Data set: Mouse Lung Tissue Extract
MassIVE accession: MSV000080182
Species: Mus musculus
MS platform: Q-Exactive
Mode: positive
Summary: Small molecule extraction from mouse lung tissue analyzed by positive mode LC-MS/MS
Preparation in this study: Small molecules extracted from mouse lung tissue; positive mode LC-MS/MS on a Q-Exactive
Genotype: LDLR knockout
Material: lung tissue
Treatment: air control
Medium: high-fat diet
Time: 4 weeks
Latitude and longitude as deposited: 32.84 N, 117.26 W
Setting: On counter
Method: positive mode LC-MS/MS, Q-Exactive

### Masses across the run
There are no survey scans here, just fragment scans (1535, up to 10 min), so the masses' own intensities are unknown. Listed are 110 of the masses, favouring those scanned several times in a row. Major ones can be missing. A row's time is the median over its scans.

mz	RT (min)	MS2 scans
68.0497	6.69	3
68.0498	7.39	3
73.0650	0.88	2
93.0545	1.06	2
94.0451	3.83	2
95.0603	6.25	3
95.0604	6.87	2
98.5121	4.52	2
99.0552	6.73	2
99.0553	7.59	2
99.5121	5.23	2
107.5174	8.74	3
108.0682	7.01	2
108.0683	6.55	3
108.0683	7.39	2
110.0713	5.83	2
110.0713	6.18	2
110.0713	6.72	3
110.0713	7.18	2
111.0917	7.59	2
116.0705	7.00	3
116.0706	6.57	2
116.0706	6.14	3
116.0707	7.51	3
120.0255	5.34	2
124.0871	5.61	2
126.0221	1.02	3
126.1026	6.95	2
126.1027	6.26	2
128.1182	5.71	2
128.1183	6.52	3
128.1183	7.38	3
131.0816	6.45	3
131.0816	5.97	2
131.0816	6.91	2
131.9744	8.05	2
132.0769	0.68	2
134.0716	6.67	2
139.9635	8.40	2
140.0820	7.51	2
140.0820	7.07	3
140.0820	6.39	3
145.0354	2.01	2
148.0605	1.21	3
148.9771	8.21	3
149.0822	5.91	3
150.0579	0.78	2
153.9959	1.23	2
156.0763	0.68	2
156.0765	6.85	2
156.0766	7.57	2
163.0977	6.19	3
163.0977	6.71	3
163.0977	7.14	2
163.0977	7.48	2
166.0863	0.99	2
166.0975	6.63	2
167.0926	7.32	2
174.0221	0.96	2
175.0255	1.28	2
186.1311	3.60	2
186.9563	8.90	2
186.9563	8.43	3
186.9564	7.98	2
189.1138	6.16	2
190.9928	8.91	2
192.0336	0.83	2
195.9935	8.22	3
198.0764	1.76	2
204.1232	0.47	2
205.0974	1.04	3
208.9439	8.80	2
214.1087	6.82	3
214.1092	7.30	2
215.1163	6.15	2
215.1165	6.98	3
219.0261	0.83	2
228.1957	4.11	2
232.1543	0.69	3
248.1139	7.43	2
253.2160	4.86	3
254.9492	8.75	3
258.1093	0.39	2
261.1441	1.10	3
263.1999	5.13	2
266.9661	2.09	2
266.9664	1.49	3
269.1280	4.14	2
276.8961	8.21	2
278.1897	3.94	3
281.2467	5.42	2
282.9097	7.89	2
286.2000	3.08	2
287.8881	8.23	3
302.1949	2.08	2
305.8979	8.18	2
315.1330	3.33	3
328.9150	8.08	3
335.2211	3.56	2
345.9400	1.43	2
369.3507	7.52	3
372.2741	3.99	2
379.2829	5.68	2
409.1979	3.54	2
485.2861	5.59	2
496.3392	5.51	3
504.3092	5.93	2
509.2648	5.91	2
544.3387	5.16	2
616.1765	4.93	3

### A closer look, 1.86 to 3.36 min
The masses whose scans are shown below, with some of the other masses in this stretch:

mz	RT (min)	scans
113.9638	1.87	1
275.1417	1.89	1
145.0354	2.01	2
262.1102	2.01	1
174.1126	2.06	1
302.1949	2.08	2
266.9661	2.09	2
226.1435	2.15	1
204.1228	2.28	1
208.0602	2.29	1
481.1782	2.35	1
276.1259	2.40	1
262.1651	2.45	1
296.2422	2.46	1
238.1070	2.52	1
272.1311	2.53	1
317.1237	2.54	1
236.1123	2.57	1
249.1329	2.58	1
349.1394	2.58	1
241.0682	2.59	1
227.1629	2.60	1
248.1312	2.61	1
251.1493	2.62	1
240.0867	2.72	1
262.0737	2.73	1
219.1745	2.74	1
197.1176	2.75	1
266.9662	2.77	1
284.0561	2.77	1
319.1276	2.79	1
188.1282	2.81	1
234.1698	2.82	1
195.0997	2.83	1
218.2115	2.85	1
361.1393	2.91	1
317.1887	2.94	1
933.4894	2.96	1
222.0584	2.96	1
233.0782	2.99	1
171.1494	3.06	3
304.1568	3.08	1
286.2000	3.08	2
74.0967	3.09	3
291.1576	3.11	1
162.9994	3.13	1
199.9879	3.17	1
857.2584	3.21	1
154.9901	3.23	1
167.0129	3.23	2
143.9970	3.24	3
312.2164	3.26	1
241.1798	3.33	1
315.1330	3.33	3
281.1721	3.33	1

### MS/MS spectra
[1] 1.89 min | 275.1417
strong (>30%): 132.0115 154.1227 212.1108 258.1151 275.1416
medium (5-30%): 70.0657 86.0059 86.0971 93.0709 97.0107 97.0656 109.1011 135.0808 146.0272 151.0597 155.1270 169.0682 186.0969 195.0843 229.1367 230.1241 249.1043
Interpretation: C12H23N2O3S+; most likely C12H22N2O3S as [M+H]+. No structure assigned. Class: Carboxylic acids and derivatives.
Possible structures for C12H22N2O3S [M+H]+ (probability):
- NC(=O)CCCCCCCC1NC(C(=O)O)CS1 (in silico), p=0.13
- something else, p=0.87
Fragment ions:
- 275.1416 precursor
- 258.1151 C12H20NO3S+
- 229.1367 C11H21N2OS+
- 212.1108 C11H18NOS+
- 195.0843 C11H15OS+
- 169.0682 C9H13OS+
- 154.1227 C9H16NO+
- 146.0272 C5H8NO2S+
- 135.0808 C9H11O+
- 132.0115 C4H6NO2S+
- 109.1011 C8H13+
- 97.0656 C6H9O+
- 97.0107 C5H5S+
- 93.0709 C7H9+
- 86.0971 C5H12N+
- 86.0059 C3H4NS+
- 70.0657 C4H8N+

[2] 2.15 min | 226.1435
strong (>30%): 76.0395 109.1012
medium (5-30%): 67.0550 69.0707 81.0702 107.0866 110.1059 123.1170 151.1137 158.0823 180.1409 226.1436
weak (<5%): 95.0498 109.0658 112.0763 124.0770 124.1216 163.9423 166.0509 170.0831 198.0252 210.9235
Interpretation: Ion formula C12H20NO3+; adduct and structure open. Class: Carboxylic acids and derivatives.
Fragment ions:
- 226.1436 precursor
- 158.0823 C7H12NO3+
- 123.1170 C9H15+
- 109.1012 C8H13+
- 107.0866 C8H11+
- 81.0702 C6H9+
- 76.0395 C2H6NO2+
- 69.0707 C5H9+
- 67.0550 C5H7+

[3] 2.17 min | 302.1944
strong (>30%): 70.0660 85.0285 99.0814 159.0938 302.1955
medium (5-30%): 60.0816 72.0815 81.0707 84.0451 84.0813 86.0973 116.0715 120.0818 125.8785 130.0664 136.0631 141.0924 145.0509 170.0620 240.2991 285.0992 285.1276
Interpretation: Level 3: CAR 8:1;O | C15H27NO5 | [M+H]+.
Fragment ions:
- 302.1955 precursor
- 130.0664 C9H8N+
- 120.0818 C8H10N+
- 116.0715 C5H10NO2+
- 99.0814 C6H11O+
- 86.0973 C5H12N+
- 85.0285 C4H5O2+
- 84.0813 C5H10N+
- 84.0451 C4H6NO+
- 81.0707 C6H9+
- 72.0815 C4H10N+
- 70.0660 C4H8N+
- 60.0816 C3H10N+

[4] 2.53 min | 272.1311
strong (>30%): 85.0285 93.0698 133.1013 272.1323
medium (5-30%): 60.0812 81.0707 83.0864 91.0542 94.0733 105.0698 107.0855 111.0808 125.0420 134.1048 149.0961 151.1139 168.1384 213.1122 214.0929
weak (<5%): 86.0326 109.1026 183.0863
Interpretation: C13H22NO3S+; most likely C13H21NO3S as [M+H]+. No structure assigned. Class: Carboxylic acids and derivatives.
Fragment ions:
- 272.1323 precursor
- 168.1384 C10H18NO+
- 149.0961 C10H13O+
- 133.1013 C10H13+
- 125.0420 C7H9S+
- 111.0808 C7H11O+
- 107.0855 C8H11+
- 105.0698 C8H9+
- 93.0698 C7H9+
- 91.0542 C7H7+
- 85.0285 C4H5O2+
- 83.0864 C6H11+
- 81.0707 C6H9+
- 60.0812 C3H10N+

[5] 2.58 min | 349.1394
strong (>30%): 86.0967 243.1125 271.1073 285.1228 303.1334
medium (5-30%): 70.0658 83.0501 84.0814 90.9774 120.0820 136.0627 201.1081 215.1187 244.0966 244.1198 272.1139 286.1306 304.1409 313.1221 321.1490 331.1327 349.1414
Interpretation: C17H21N2O6+; most likely C17H20N2O6 as [M+H]+. No structure assigned.
Fragment ions:
- 349.1414 precursor
- 304.1409 C16H20N2O4+•
- 303.1334 C16H19N2O4+
- 285.1228 C16H17N2O3+
- 272.1139 C12H18NO6+
- 271.1073 C15H15N2O3+
- 244.1198 C11H18NO5+
- 244.0966 C14H14NO3+
- 243.1125 C14H15N2O2+
- 215.1187 C13H15N2O+
- 120.0820 C8H10N+
- 86.0967 C5H12N+
- 84.0814 C5H10N+
- 83.0501 C5H7O+
- 70.0658 C4H8N+

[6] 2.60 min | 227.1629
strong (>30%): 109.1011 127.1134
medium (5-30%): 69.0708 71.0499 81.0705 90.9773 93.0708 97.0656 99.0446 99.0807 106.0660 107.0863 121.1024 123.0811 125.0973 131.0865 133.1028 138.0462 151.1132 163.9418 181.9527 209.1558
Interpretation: C13H23O3+; most likely C13H22O3 as [M+H]+. No structure assigned.
Possible structures for C13H22O3 [M+H]+ (probability):
- 6,6-dimethyl-2,5,10-undecanetrione, CC(=O)CCCC(C)(C)C(=O)CCC(C)=O, p=0.18
- something else, p=0.82
Fragment ions:
- 131.0865 C10H11+
- 125.0973 C8H13O+
- 123.0811 C8H11O+
- 121.1024 C9H13+
- 109.1011 C8H13+
- 107.0863 C8H11+
- 99.0807 C6H11O+
- 99.0446 C5H7O2+
- 97.0656 C6H9O+
- 93.0708 C7H9+
- 81.0705 C6H9+
- 71.0499 C4H7O+
- 69.0708 C5H9+

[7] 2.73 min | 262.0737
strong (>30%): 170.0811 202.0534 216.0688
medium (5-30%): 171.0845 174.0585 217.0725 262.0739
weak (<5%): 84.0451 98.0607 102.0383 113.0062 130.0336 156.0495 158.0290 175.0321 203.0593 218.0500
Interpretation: Ion formula C10H16NO5S+; adduct and structure open. Class: Carboxylic acids and derivatives.
Possible structures for C10H17NO6S [M+H-H2O]+ (probability):
- O=C(O)CCCC(NC(CCS)C(=O)O)C(=O)O, p=0.06
- CSCCC(NC(CCC(=O)O)C(=O)O)C(=O)O, p=0.04
- something else, p=0.90
Fragment ions:
- 262.0739 precursor
- 216.0688 C9H14NO3S+
- 202.0534 C8H12NO3S+
- 174.0585 C7H12NO2S+
- 170.0811 C8H12NO3+

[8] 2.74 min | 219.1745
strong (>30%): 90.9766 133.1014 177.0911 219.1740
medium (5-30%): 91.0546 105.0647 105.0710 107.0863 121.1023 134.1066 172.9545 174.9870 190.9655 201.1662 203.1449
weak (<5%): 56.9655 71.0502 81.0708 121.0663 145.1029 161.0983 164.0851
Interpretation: Best ion formula, uncertain: C15H23O+. This spectrum alone may not be enough to confirm it.

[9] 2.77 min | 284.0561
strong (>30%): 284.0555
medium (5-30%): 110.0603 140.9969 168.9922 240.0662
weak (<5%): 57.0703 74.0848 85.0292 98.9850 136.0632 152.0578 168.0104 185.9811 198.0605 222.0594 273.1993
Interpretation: Ion formula C10H15NNaO5S+; adduct and structure open. Class: Carboxylic acids and derivatives. This ion alone may not settle the call.
Fragment ions:
- 284.0555 precursor
- 240.0662 C9H15NNaO3S+
- 168.9922 C5H6NaO3S+
- 168.0104 C7H6NO2S+
- 140.9969 C4H6NaO2S+
- 110.0603 C6H8NO+
- 85.0292 C4H5O2+
- 57.0703 C4H9+

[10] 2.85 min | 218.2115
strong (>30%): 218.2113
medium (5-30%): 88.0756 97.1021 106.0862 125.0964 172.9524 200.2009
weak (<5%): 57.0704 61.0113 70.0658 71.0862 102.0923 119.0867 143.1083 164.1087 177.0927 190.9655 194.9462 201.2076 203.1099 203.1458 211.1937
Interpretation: Ion formula C12H28NO2+; adduct and structure open.
Fragment ions:
- 218.2113 precursor
- 200.2009 C12H26NO+
- 97.1021 C7H13+
- 71.0862 C5H11+
- 57.0704 C4H9+

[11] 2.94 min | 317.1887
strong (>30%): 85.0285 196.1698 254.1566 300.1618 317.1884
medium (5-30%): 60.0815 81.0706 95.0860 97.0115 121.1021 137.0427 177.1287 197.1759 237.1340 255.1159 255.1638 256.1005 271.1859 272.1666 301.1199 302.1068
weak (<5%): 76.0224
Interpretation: Formula only (level 4): C15H28N2O3S, [M+H]+.
Fragment ions:
- 317.1884 precursor
- 300.1618 C15H26NO3S+
- 272.1666 C14H26NO2S+
- 271.1859 C14H27N2OS+
- 255.1159 C12H19N2O2S+
- 254.1566 C14H24NOS+
- 196.1698 C12H22NO+
- 177.1287 C12H17O+
- 137.0427 C8H9S+
- 121.1021 C9H13+
- 97.0115 C5H5S+
- 95.0860 C7H11+
- 85.0285 C4H5O2+
- 81.0706 C6H9+
- 76.0224 C2H6NS+
- 60.0815 C3H10N+

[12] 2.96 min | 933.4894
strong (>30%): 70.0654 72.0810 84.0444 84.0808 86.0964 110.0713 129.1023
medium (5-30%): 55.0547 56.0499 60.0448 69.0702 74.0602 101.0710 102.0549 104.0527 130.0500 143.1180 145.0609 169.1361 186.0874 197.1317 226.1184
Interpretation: By mass alone: 130.0500 C5H8NO3+, 102.0549 C4H8NO2+, 101.0710 C4H9N2O+, 86.0964 C5H12N+, 84.0808 C5H10N+, 84.0444 C4H6NO+, 74.0602 C3H8NO+, 72.0810 C4H10N+, 70.0654 C4H8N+, 69.0702 C5H9+, 60.0448 C2H6NO+, 56.0499 C3H6N+, 55.0547 C4H7+. Often a marker: 86.0964 (leucine or isoleucine immonium), 84.0808 (lysine or pipecolate immonium), 84.0444 (glutamate or glutamine fragment); isomers are possible.

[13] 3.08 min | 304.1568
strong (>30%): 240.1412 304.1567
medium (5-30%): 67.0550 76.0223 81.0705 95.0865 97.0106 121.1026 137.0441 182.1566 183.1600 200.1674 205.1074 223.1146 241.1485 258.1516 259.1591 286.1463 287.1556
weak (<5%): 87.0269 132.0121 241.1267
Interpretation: C14H26NO4S+; most likely C14H25NO4S as [M+H]+. No structure assigned. Class: Carboxylic acids and derivatives.
Possible structures for C14H25NO4S [M+H]+ (probability):
- O=C(O)CCCCCCCCCC1NC(C(=O)O)CS1 (in silico), p=0.15
- something else, p=0.85
Fragment ions:
- 304.1567 precursor
- 286.1463 C14H24NO3S+
- 258.1516 C13H24NO2S+
- 241.1267 C13H21O2S+
- 240.1412 C13H22NOS+
- 223.1146 C13H19OS+
- 132.0121 C4H6NO2S+
- 97.0106 C5H5S+
- 95.0865 C7H11+
- 87.0269 C4H7S+
- 81.0705 C6H9+
- 76.0223 C2H6NS+
- 67.0550 C5H7+

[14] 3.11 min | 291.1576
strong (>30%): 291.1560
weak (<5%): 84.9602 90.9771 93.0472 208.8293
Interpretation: Best ion formula, uncertain: C15H24NaO4+. This ion alone may not settle the call.

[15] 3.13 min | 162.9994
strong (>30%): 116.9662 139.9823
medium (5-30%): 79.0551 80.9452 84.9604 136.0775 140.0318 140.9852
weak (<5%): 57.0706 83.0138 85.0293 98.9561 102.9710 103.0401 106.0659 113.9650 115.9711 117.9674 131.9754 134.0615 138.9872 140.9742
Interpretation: Likely inorganic or metal-containing ion.

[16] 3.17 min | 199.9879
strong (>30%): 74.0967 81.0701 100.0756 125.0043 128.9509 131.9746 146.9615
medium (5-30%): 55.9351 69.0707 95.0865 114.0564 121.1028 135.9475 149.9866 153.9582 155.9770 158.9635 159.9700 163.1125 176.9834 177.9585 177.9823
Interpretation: Likely inorganic or metal-containing ion.

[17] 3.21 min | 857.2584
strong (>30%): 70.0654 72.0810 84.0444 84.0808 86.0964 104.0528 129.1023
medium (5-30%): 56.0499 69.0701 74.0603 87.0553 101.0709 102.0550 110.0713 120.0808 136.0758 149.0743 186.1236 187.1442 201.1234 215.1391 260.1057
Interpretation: By mass alone: 120.0808 C8H10N+, 102.0550 C4H8NO2+, 101.0709 C4H9N2O+, 87.0553 C3H7N2O+, 86.0964 C5H12N+, 84.0808 C5H10N+, 84.0444 C4H6NO+, 74.0603 C3H8NO+, 72.0810 C4H10N+, 70.0654 C4H8N+, 69.0701 C5H9+, 56.0499 C3H6N+. Often a marker: 86.0964 (leucine or isoleucine immonium), 84.0808 (lysine or pipecolate immonium), 84.0444 (glutamate or glutamine fragment); isomers are possible.

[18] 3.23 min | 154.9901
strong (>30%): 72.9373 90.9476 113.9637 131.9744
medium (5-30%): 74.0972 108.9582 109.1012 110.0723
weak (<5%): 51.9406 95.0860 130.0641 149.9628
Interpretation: Likely inorganic or metal-containing ion.

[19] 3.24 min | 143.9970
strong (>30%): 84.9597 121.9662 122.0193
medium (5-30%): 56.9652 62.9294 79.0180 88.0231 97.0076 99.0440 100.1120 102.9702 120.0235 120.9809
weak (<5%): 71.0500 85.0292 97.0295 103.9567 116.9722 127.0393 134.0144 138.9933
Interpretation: By mass alone: 79.0180 C5H3O+.

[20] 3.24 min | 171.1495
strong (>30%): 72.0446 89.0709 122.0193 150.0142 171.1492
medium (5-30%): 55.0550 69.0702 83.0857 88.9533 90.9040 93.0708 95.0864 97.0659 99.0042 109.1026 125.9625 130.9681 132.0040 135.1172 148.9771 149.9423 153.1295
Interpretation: Ion formula C9H19N2O+; adduct and structure open. This scan alone may not settle the call.

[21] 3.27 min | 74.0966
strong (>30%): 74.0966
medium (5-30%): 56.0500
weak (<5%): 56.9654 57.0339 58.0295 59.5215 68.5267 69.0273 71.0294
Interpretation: Best ion formula, uncertain: C4H12N+. This scan alone may not settle the call.

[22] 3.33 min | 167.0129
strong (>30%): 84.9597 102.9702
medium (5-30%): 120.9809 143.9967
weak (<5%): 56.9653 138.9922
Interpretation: Likely inorganic or metal-containing ion.

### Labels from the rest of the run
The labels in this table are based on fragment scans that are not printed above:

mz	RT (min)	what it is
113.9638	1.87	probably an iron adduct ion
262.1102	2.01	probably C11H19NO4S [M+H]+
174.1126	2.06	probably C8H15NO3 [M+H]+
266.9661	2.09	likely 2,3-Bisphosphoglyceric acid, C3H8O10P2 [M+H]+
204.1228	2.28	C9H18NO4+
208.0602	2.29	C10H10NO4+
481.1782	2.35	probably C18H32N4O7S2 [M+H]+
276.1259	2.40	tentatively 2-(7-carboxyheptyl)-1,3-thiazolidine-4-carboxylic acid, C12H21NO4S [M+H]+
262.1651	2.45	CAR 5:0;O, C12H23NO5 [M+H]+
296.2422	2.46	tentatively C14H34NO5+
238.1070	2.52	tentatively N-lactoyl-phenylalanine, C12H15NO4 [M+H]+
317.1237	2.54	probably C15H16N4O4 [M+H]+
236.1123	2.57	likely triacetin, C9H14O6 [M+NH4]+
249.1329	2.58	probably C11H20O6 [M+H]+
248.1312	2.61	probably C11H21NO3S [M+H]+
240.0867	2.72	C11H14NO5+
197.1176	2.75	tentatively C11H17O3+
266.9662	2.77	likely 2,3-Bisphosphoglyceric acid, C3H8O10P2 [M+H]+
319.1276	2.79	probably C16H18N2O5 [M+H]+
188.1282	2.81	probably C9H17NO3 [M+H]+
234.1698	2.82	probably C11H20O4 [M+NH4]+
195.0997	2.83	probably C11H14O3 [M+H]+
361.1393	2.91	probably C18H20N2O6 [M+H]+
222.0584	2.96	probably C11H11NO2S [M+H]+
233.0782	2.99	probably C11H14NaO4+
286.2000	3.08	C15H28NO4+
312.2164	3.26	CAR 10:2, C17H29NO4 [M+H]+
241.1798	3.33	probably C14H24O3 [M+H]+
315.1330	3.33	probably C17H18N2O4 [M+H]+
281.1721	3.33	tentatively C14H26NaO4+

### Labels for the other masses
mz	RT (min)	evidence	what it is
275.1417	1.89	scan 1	probably C12H22N2O3S [M+H]+
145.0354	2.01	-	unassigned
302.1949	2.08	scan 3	CAR 8:1;O, C15H27NO5 [M+H]+
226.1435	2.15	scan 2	C12H20NO3+
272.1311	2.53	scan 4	probably C13H21NO3S [M+H]+
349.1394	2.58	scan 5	probably C17H20N2O6 [M+H]+
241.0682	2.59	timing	probably [M+Na]+ of the molecule that gives 236.1123 (likely triacetin)
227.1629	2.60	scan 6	probably C13H22O3 [M+H]+
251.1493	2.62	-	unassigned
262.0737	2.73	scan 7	C10H16NO5S+
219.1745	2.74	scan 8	tentatively C15H23O+
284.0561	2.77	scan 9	probably C10H15NNaO5S+
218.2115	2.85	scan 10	C12H28NO2+
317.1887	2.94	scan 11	probably C15H28N2O3S [M+H]+
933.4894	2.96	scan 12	unassigned
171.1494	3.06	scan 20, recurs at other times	probably C9H19N2O+ (perhaps background, or a peak's tail)
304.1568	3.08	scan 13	probably C14H25NO4S [M+H]+
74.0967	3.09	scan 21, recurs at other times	tentatively C4H12N+ (perhaps background, or a peak's tail)
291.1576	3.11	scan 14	tentatively C15H24NaO4+
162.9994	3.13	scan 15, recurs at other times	probably an inorganic or metal-containing ion (perhaps background, or a peak's tail)
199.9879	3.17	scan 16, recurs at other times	probably an inorganic or metal-containing ion (perhaps background, or a peak's tail)
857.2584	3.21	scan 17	unassigned
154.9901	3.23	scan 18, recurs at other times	probably an inorganic or metal-containing ion (perhaps background, or a peak's tail)
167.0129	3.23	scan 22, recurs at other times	probably an inorganic or metal-containing ion (perhaps background, or a peak's tail)
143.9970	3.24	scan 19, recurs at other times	unassigned (perhaps background, or a peak's tail)

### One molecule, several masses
- At 2.57 min, 2 masses probably come from one molecule, likely triacetin (C9H14O6): 236.1123 [M+NH4]+ and 241.0682 [M+Na]+.